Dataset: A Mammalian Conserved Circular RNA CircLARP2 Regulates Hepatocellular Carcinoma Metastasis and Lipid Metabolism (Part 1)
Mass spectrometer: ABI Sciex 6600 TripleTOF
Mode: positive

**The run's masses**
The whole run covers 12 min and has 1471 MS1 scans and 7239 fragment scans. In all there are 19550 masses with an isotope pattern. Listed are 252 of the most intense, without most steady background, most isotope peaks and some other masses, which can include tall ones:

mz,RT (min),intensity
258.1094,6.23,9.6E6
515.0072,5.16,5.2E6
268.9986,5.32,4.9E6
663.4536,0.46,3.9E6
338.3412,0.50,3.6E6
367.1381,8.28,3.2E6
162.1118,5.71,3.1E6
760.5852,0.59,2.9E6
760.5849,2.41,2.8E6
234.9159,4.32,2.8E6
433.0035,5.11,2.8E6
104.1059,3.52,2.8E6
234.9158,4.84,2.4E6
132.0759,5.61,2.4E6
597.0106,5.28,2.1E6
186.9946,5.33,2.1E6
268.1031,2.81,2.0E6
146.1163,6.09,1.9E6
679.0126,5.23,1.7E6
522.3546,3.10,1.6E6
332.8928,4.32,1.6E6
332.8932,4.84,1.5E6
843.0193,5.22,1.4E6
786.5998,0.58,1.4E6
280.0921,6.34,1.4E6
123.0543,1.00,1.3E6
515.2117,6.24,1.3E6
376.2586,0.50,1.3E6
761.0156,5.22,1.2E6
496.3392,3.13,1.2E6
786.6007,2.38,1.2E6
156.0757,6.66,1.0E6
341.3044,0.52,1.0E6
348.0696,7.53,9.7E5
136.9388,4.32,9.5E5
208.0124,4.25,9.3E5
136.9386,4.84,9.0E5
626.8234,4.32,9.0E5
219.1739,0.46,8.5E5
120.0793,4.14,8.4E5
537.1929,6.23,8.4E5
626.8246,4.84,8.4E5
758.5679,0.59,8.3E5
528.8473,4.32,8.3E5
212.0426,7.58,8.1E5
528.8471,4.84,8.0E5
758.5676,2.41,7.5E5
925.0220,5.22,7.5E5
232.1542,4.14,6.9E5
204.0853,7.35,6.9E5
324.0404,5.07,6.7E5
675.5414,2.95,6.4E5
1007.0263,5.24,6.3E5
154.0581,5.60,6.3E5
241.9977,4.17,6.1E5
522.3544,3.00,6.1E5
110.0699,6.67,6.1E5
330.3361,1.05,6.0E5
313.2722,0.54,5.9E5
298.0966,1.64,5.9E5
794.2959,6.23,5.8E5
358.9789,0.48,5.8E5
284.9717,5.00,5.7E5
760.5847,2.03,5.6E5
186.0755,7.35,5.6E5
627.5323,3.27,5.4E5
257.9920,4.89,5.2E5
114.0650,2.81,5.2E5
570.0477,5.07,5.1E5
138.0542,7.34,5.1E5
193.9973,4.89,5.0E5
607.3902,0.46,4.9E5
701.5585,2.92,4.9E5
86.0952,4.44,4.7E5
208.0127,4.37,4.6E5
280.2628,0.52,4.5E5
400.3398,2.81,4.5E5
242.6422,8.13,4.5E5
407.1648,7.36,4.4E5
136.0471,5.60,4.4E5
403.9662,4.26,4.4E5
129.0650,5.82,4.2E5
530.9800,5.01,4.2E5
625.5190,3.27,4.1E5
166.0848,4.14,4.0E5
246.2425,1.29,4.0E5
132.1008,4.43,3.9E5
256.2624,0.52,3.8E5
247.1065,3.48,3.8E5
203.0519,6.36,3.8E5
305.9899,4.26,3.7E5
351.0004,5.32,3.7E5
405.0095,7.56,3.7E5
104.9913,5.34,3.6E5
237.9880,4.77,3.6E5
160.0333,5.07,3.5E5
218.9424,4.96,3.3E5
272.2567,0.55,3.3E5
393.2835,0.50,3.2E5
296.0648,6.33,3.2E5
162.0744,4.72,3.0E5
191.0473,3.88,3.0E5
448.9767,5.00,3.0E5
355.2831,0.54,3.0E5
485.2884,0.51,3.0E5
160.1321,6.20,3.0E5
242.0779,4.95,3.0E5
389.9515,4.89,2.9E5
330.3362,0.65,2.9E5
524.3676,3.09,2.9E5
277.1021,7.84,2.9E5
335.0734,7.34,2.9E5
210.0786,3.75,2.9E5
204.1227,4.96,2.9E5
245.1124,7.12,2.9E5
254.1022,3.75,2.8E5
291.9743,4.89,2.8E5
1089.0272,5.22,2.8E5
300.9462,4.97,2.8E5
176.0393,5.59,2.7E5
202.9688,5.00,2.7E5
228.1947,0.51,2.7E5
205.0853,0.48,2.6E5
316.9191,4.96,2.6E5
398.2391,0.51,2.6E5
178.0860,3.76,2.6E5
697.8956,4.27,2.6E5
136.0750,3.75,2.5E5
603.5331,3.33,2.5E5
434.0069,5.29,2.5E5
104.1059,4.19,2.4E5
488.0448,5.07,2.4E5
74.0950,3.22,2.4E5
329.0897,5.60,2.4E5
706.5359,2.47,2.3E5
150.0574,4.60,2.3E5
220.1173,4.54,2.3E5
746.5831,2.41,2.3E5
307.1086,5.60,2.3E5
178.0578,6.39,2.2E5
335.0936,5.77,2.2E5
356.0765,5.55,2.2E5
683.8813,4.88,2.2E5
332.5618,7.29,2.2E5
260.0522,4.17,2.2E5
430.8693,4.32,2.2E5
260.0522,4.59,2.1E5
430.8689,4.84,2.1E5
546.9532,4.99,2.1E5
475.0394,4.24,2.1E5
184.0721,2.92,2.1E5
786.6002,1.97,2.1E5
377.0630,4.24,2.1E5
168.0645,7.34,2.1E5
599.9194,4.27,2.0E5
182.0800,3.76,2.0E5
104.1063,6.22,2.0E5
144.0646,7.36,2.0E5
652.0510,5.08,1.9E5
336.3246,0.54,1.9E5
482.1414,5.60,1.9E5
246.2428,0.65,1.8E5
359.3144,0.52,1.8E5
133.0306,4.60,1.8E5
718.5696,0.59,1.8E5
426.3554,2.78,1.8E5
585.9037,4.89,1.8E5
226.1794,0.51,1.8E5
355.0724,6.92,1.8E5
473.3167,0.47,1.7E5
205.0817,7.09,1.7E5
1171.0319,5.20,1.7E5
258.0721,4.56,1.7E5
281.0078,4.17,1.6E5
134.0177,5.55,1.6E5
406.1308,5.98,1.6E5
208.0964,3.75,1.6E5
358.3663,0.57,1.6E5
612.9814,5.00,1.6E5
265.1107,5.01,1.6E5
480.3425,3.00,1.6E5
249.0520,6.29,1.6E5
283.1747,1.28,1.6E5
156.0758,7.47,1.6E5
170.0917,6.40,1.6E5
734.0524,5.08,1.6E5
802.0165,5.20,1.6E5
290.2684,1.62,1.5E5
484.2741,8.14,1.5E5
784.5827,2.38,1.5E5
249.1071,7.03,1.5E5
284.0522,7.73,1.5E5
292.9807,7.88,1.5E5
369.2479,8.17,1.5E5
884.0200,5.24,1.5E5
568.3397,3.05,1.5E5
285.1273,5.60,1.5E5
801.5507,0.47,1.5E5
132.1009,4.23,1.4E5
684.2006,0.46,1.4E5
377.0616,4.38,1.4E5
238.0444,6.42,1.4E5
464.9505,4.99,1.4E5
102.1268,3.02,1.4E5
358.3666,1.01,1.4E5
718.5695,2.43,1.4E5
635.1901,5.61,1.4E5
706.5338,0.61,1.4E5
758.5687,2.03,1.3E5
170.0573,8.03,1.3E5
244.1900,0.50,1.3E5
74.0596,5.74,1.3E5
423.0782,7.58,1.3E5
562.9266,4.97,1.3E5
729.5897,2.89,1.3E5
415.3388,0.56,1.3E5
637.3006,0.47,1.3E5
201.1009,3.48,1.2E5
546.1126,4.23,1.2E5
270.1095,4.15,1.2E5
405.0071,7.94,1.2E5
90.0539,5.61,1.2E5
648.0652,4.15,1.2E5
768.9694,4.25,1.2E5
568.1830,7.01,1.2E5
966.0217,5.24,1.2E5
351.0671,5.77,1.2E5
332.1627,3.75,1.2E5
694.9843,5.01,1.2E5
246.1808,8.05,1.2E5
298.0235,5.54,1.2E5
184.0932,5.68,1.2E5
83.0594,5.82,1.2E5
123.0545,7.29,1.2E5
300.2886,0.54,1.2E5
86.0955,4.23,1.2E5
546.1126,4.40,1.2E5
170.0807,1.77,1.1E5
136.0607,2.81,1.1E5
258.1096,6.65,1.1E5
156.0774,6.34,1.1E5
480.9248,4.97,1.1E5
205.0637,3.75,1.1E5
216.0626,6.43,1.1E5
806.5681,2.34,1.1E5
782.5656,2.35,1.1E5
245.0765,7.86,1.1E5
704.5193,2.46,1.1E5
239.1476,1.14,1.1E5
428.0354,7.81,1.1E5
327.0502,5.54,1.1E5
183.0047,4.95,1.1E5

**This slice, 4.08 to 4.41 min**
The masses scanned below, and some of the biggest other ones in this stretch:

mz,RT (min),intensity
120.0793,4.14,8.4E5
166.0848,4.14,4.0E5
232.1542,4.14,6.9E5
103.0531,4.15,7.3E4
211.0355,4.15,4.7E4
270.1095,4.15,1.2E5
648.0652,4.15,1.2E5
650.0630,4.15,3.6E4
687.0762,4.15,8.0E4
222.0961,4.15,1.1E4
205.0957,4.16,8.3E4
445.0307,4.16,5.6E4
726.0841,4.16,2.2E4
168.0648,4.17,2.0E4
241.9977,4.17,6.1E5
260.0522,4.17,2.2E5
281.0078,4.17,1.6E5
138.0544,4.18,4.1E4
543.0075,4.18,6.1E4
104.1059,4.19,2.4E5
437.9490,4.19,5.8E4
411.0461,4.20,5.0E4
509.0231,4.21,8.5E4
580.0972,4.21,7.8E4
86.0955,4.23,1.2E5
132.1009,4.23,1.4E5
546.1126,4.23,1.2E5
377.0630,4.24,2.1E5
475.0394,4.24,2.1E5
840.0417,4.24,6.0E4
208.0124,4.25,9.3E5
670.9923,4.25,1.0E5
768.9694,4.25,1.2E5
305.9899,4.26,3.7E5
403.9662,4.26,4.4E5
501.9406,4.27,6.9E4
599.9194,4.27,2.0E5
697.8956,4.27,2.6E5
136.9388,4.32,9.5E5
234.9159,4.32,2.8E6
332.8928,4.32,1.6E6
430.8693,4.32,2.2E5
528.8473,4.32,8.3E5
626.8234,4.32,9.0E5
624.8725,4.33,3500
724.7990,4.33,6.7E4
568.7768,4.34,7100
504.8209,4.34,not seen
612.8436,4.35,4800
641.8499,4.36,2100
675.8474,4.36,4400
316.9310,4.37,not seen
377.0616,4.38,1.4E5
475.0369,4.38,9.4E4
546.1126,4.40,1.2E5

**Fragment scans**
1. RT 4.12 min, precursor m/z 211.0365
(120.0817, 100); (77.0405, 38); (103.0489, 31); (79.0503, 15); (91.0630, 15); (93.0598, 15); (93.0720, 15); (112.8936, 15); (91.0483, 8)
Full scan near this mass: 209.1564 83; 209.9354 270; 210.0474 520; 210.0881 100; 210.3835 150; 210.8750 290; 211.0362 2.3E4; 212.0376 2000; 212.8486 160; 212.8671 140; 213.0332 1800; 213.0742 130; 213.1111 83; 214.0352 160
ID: Low-mass fragments fit 103.0489 C3H7N2O2+.

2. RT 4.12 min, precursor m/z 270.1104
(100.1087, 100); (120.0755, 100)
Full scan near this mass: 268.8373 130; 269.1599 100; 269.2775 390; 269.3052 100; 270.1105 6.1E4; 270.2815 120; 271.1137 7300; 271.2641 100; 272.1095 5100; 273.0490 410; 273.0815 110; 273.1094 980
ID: Composition C11H21KNO4+; not identified further. Another ion of the same compound would help confirm this. Much of the strong signal is not assigned to this ion.

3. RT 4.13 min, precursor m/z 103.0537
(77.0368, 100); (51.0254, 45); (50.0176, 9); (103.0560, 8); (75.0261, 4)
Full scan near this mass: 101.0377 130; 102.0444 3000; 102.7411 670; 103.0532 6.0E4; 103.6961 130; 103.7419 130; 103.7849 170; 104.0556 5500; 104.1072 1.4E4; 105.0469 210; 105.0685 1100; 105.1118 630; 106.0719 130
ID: Composition C8H7+; not identified further. A better scan would help confirm this. Much of the strong signal is not assigned to this ion.

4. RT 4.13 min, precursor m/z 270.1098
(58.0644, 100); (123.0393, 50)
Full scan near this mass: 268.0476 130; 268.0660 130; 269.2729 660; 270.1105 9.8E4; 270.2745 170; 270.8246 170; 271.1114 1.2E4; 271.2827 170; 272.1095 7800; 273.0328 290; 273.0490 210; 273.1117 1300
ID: Tentatively the lipid CAR 4:0 (C11H21NO4, [M+K]+). Another ion of the same compound would help confirm this.
Annotated peaks: 58.0644 C3H8N+

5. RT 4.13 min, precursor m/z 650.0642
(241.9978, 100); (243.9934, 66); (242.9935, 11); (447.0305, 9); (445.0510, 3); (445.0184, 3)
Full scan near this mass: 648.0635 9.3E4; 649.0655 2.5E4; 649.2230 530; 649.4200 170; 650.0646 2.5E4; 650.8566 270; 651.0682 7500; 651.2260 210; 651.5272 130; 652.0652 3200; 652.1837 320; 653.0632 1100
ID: Tentative formulas, best first: C30H21NO14P+ 0.21.

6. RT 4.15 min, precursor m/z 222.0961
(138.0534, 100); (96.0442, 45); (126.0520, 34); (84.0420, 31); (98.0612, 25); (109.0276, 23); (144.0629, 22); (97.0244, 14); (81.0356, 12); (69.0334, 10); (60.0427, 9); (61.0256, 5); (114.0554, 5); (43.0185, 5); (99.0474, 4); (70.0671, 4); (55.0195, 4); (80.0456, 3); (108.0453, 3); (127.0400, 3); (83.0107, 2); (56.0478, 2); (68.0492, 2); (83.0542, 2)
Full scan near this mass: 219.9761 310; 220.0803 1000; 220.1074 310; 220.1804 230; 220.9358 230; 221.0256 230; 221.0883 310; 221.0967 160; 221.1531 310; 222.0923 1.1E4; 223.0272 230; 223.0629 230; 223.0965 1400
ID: Ion C8H16NO6+, likely [M+H]+ of C8H15NO6; structure open. Likely class: Organooxygen compounds.
Candidates for C8H15NO6 [M+H]+, with the chance of each: 38% N-acetylglucosamine, CC(=O)NC1C(O)OC(CO)C(O)C1O | 11% N-Acetyl-D-Mannosamine, CC(=O)NC(C=O)C(O)C(O)C(O)CO | 4% CC(=O)NC(C(=O)C(O)CO)C(O)CO | 47% other
Annotated peaks: 114.0554 C5H8NO2+ | 109.0276 C6H5O2+ | 98.0612 C5H8NO+ | 96.0442 C5H6NO+ | 69.0334 C4H5O+ | 43.0185 C2H3O+

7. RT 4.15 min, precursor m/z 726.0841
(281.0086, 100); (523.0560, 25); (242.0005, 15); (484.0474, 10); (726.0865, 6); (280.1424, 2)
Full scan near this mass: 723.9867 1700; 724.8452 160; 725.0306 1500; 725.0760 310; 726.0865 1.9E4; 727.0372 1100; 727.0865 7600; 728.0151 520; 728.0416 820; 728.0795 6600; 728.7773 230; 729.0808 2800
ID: Tentative formulas, best first: C32H25NO17P+ 0.29.

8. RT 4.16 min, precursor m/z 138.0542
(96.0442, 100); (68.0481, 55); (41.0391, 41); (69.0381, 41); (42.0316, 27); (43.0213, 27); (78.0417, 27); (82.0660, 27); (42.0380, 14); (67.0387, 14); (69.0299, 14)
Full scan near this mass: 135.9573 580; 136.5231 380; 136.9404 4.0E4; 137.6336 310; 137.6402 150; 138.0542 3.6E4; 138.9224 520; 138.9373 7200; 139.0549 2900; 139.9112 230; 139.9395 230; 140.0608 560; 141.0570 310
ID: Composition C7H8NO2+; not identified further. May be an in-source fragment.
Annotated peaks: 96.0442 C5H6NO+ | 82.0660 C5H8N+ | 68.0481 C4H6N+ | 41.0391 C3H5+

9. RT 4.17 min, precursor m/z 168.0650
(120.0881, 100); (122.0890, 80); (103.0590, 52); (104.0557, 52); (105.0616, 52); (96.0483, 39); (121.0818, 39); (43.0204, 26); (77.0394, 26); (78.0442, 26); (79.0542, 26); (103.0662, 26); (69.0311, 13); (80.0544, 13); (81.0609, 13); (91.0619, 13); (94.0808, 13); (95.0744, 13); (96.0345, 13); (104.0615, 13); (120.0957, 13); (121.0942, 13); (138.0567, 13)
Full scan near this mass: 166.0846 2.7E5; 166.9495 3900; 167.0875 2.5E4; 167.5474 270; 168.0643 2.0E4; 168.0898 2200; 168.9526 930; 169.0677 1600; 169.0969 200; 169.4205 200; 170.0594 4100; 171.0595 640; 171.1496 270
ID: Composition C8H10NO3+; not identified further. A better scan would help confirm this. Much of the strong signal is not assigned to this ion.

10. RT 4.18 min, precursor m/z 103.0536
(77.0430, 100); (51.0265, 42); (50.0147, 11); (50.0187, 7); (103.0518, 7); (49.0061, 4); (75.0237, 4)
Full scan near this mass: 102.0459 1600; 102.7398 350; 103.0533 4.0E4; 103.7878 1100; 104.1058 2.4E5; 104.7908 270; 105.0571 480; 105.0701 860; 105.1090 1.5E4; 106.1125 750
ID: Composition C8H7+; not identified further. Another ion of the same compound would help confirm this. Much of the strong signal is not assigned to this ion.

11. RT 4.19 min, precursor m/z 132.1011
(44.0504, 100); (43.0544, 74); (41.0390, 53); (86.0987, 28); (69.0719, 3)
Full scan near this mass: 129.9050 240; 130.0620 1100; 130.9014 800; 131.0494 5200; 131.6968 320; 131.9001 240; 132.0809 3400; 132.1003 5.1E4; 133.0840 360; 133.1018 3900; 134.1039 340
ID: [M+H]+ of C6H13NO2; a weak lead is Leucine, CC(C)CC(N)C(=O)O or something close to it. Likely class: Carboxylic acids and derivatives.
Annotated peaks: 44.0504 C2H6N+ | 43.0544 C3H7+ | 41.0390 C3H5+

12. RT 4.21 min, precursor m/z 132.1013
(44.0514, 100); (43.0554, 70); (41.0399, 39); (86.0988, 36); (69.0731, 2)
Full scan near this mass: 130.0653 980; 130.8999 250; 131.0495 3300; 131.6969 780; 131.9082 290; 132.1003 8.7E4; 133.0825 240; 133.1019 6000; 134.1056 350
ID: Composition C6H14NO2+; not identified further. A better scan would help confirm this.

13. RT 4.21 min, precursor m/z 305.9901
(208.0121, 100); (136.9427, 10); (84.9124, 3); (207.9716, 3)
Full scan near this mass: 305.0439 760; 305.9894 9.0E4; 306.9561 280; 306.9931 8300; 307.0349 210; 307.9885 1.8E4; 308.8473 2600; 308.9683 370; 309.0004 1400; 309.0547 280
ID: Ion C7H11NNaO7P2+, likely [M+Na]+ of C7H11NO7P2; structure open.
Candidates for C7H11NO7P2 [M+Na]+, with the chance of each: 32% Risedronate, O=P(O)(O)C(O)(Cc1cccnc1)P(=O)(O)O | 13% (1-phosphonooxy-2-pyridin-3-ylethyl)phosphonic acid, O=P(O)(O)OC(Cc1cccnc1)P(=O)(O)O | 4% O=P(O)(O)OC(Cc1ccccn1)P(=O)(O)O (in silico) | 51% other
Annotated peaks: 208.0121 C7H8NNaO3P+

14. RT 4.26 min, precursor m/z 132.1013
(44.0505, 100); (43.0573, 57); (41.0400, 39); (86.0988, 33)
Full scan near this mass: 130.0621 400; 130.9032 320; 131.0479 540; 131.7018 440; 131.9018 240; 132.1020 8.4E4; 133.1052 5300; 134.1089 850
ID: C6H13NO2, [M+H]+: Leucine or an isomer (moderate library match). C(C(C)C)C(N)C(=O)O Alternative with the same formula: Norleucine (CCCCC(N)C(=O)O).
Annotated peaks: 44.0505 C2H6N+

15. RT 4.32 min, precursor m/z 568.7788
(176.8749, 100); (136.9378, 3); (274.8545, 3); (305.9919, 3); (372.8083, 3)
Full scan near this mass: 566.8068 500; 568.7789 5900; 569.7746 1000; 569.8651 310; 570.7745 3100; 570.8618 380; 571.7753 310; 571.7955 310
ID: Reads as inorganic or metal-containing ion.

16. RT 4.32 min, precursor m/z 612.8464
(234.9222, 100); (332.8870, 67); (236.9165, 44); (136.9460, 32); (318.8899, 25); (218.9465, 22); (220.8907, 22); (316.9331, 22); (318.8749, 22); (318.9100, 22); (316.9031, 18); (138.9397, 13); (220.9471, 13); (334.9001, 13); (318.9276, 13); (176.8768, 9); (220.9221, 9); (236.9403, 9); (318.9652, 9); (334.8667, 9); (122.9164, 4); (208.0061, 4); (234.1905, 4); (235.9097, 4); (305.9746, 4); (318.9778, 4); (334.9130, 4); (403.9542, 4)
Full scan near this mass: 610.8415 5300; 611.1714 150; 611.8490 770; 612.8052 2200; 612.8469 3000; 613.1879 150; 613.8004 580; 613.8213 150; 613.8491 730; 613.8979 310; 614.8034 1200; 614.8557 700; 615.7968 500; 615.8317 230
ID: Reads as inorganic or metal-containing ion.

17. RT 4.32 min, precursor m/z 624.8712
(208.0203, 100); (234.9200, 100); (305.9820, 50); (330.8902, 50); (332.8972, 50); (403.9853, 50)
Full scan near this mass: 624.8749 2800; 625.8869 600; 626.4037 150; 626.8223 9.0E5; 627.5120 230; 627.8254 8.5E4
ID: Reads as inorganic or metal-containing ion.

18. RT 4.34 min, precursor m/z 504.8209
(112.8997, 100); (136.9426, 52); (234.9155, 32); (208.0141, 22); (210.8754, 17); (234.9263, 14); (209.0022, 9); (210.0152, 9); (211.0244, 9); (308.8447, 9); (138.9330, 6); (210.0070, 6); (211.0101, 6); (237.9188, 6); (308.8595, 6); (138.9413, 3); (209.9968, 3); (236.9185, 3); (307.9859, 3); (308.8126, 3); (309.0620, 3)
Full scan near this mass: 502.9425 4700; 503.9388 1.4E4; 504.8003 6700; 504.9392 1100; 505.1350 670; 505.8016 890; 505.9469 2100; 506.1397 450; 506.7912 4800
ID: Reads as inorganic or metal-containing ion.

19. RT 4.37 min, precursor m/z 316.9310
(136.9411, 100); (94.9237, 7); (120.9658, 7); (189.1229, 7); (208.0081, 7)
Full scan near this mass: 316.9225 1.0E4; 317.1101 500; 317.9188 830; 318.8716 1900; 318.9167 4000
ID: Reads as inorganic or metal-containing ion.

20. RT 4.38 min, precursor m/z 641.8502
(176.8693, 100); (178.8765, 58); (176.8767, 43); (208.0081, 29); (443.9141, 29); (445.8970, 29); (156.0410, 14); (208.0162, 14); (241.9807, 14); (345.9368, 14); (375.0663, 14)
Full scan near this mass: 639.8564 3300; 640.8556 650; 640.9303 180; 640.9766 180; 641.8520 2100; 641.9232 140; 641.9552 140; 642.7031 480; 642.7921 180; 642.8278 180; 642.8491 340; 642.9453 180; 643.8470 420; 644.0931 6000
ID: Reads as inorganic or metal-containing ion.

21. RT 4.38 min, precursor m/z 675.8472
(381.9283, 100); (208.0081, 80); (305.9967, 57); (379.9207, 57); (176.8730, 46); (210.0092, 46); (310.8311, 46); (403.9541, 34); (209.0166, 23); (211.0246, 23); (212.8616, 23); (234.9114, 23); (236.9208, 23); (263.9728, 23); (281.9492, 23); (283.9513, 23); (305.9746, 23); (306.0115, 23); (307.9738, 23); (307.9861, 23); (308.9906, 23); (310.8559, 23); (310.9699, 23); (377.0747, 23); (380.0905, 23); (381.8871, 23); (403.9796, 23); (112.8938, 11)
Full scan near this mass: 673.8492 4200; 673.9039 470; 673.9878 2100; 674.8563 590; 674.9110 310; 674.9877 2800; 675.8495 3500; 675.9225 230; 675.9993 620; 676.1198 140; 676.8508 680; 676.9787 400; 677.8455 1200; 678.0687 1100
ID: Reads as inorganic or metal-containing ion.

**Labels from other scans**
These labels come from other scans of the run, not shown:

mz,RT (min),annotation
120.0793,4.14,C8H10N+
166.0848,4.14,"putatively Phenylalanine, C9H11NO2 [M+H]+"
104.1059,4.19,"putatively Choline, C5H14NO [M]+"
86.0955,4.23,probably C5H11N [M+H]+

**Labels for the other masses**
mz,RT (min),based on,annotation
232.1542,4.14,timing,probably [M+H]+ of the molecule that gives 270.1095 (tentatively CAR 4:0)
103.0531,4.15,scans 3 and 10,probably C8H7+ (the spectrum may be mixed)
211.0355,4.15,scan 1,unknown
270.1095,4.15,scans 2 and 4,"tentatively CAR 4:0, C11H21NO4 [M+K]+"
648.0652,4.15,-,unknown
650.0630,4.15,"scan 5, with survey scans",probably an isotope peak of 648.0652
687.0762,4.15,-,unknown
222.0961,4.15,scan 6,probably C8H15NO6 [M+H]+
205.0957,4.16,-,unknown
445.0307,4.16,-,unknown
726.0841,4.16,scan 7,unknown
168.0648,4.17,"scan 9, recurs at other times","probably C8H10NO3+ (the spectrum may be mixed) (perhaps background, or a peak's tail)"
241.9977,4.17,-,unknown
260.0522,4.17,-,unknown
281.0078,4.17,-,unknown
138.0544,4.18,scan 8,probably C7H8NO2+
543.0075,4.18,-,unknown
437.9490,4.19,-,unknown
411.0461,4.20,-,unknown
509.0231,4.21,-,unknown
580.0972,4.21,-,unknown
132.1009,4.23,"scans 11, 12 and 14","tentatively Leucine or an isomer, C6H13NO2 [M+H]+"
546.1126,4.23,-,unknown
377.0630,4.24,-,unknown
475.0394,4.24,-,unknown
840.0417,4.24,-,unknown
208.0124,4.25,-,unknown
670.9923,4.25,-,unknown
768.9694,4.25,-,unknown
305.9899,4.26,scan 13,probably C7H11NO7P2 [M+Na]+
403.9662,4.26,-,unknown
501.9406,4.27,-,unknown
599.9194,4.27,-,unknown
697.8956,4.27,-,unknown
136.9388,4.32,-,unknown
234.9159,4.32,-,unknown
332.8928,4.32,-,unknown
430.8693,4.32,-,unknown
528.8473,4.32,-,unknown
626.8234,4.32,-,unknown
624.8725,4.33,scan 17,probably an inorganic or metal-containing ion
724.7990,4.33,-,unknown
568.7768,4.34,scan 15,probably an inorganic or metal-containing ion
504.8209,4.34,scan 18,"probably an inorganic or metal-containing ion (not in the survey scan, so doubtful)"
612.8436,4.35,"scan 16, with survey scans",probably an isotope peak of 610.8452
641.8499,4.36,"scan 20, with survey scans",probably an isotope peak of 639.8574
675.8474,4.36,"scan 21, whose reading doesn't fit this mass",unknown
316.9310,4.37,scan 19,"probably an inorganic or metal-containing ion (not in the survey scan, so doubtful)"
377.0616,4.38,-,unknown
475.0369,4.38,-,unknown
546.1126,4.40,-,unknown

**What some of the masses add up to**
- At 4.15 min, 2 masses probably come from one molecule, tentatively CAR 4:0 (C11H21NO4): 270.1095 [M+K]+ and 232.1542 [M+H]+.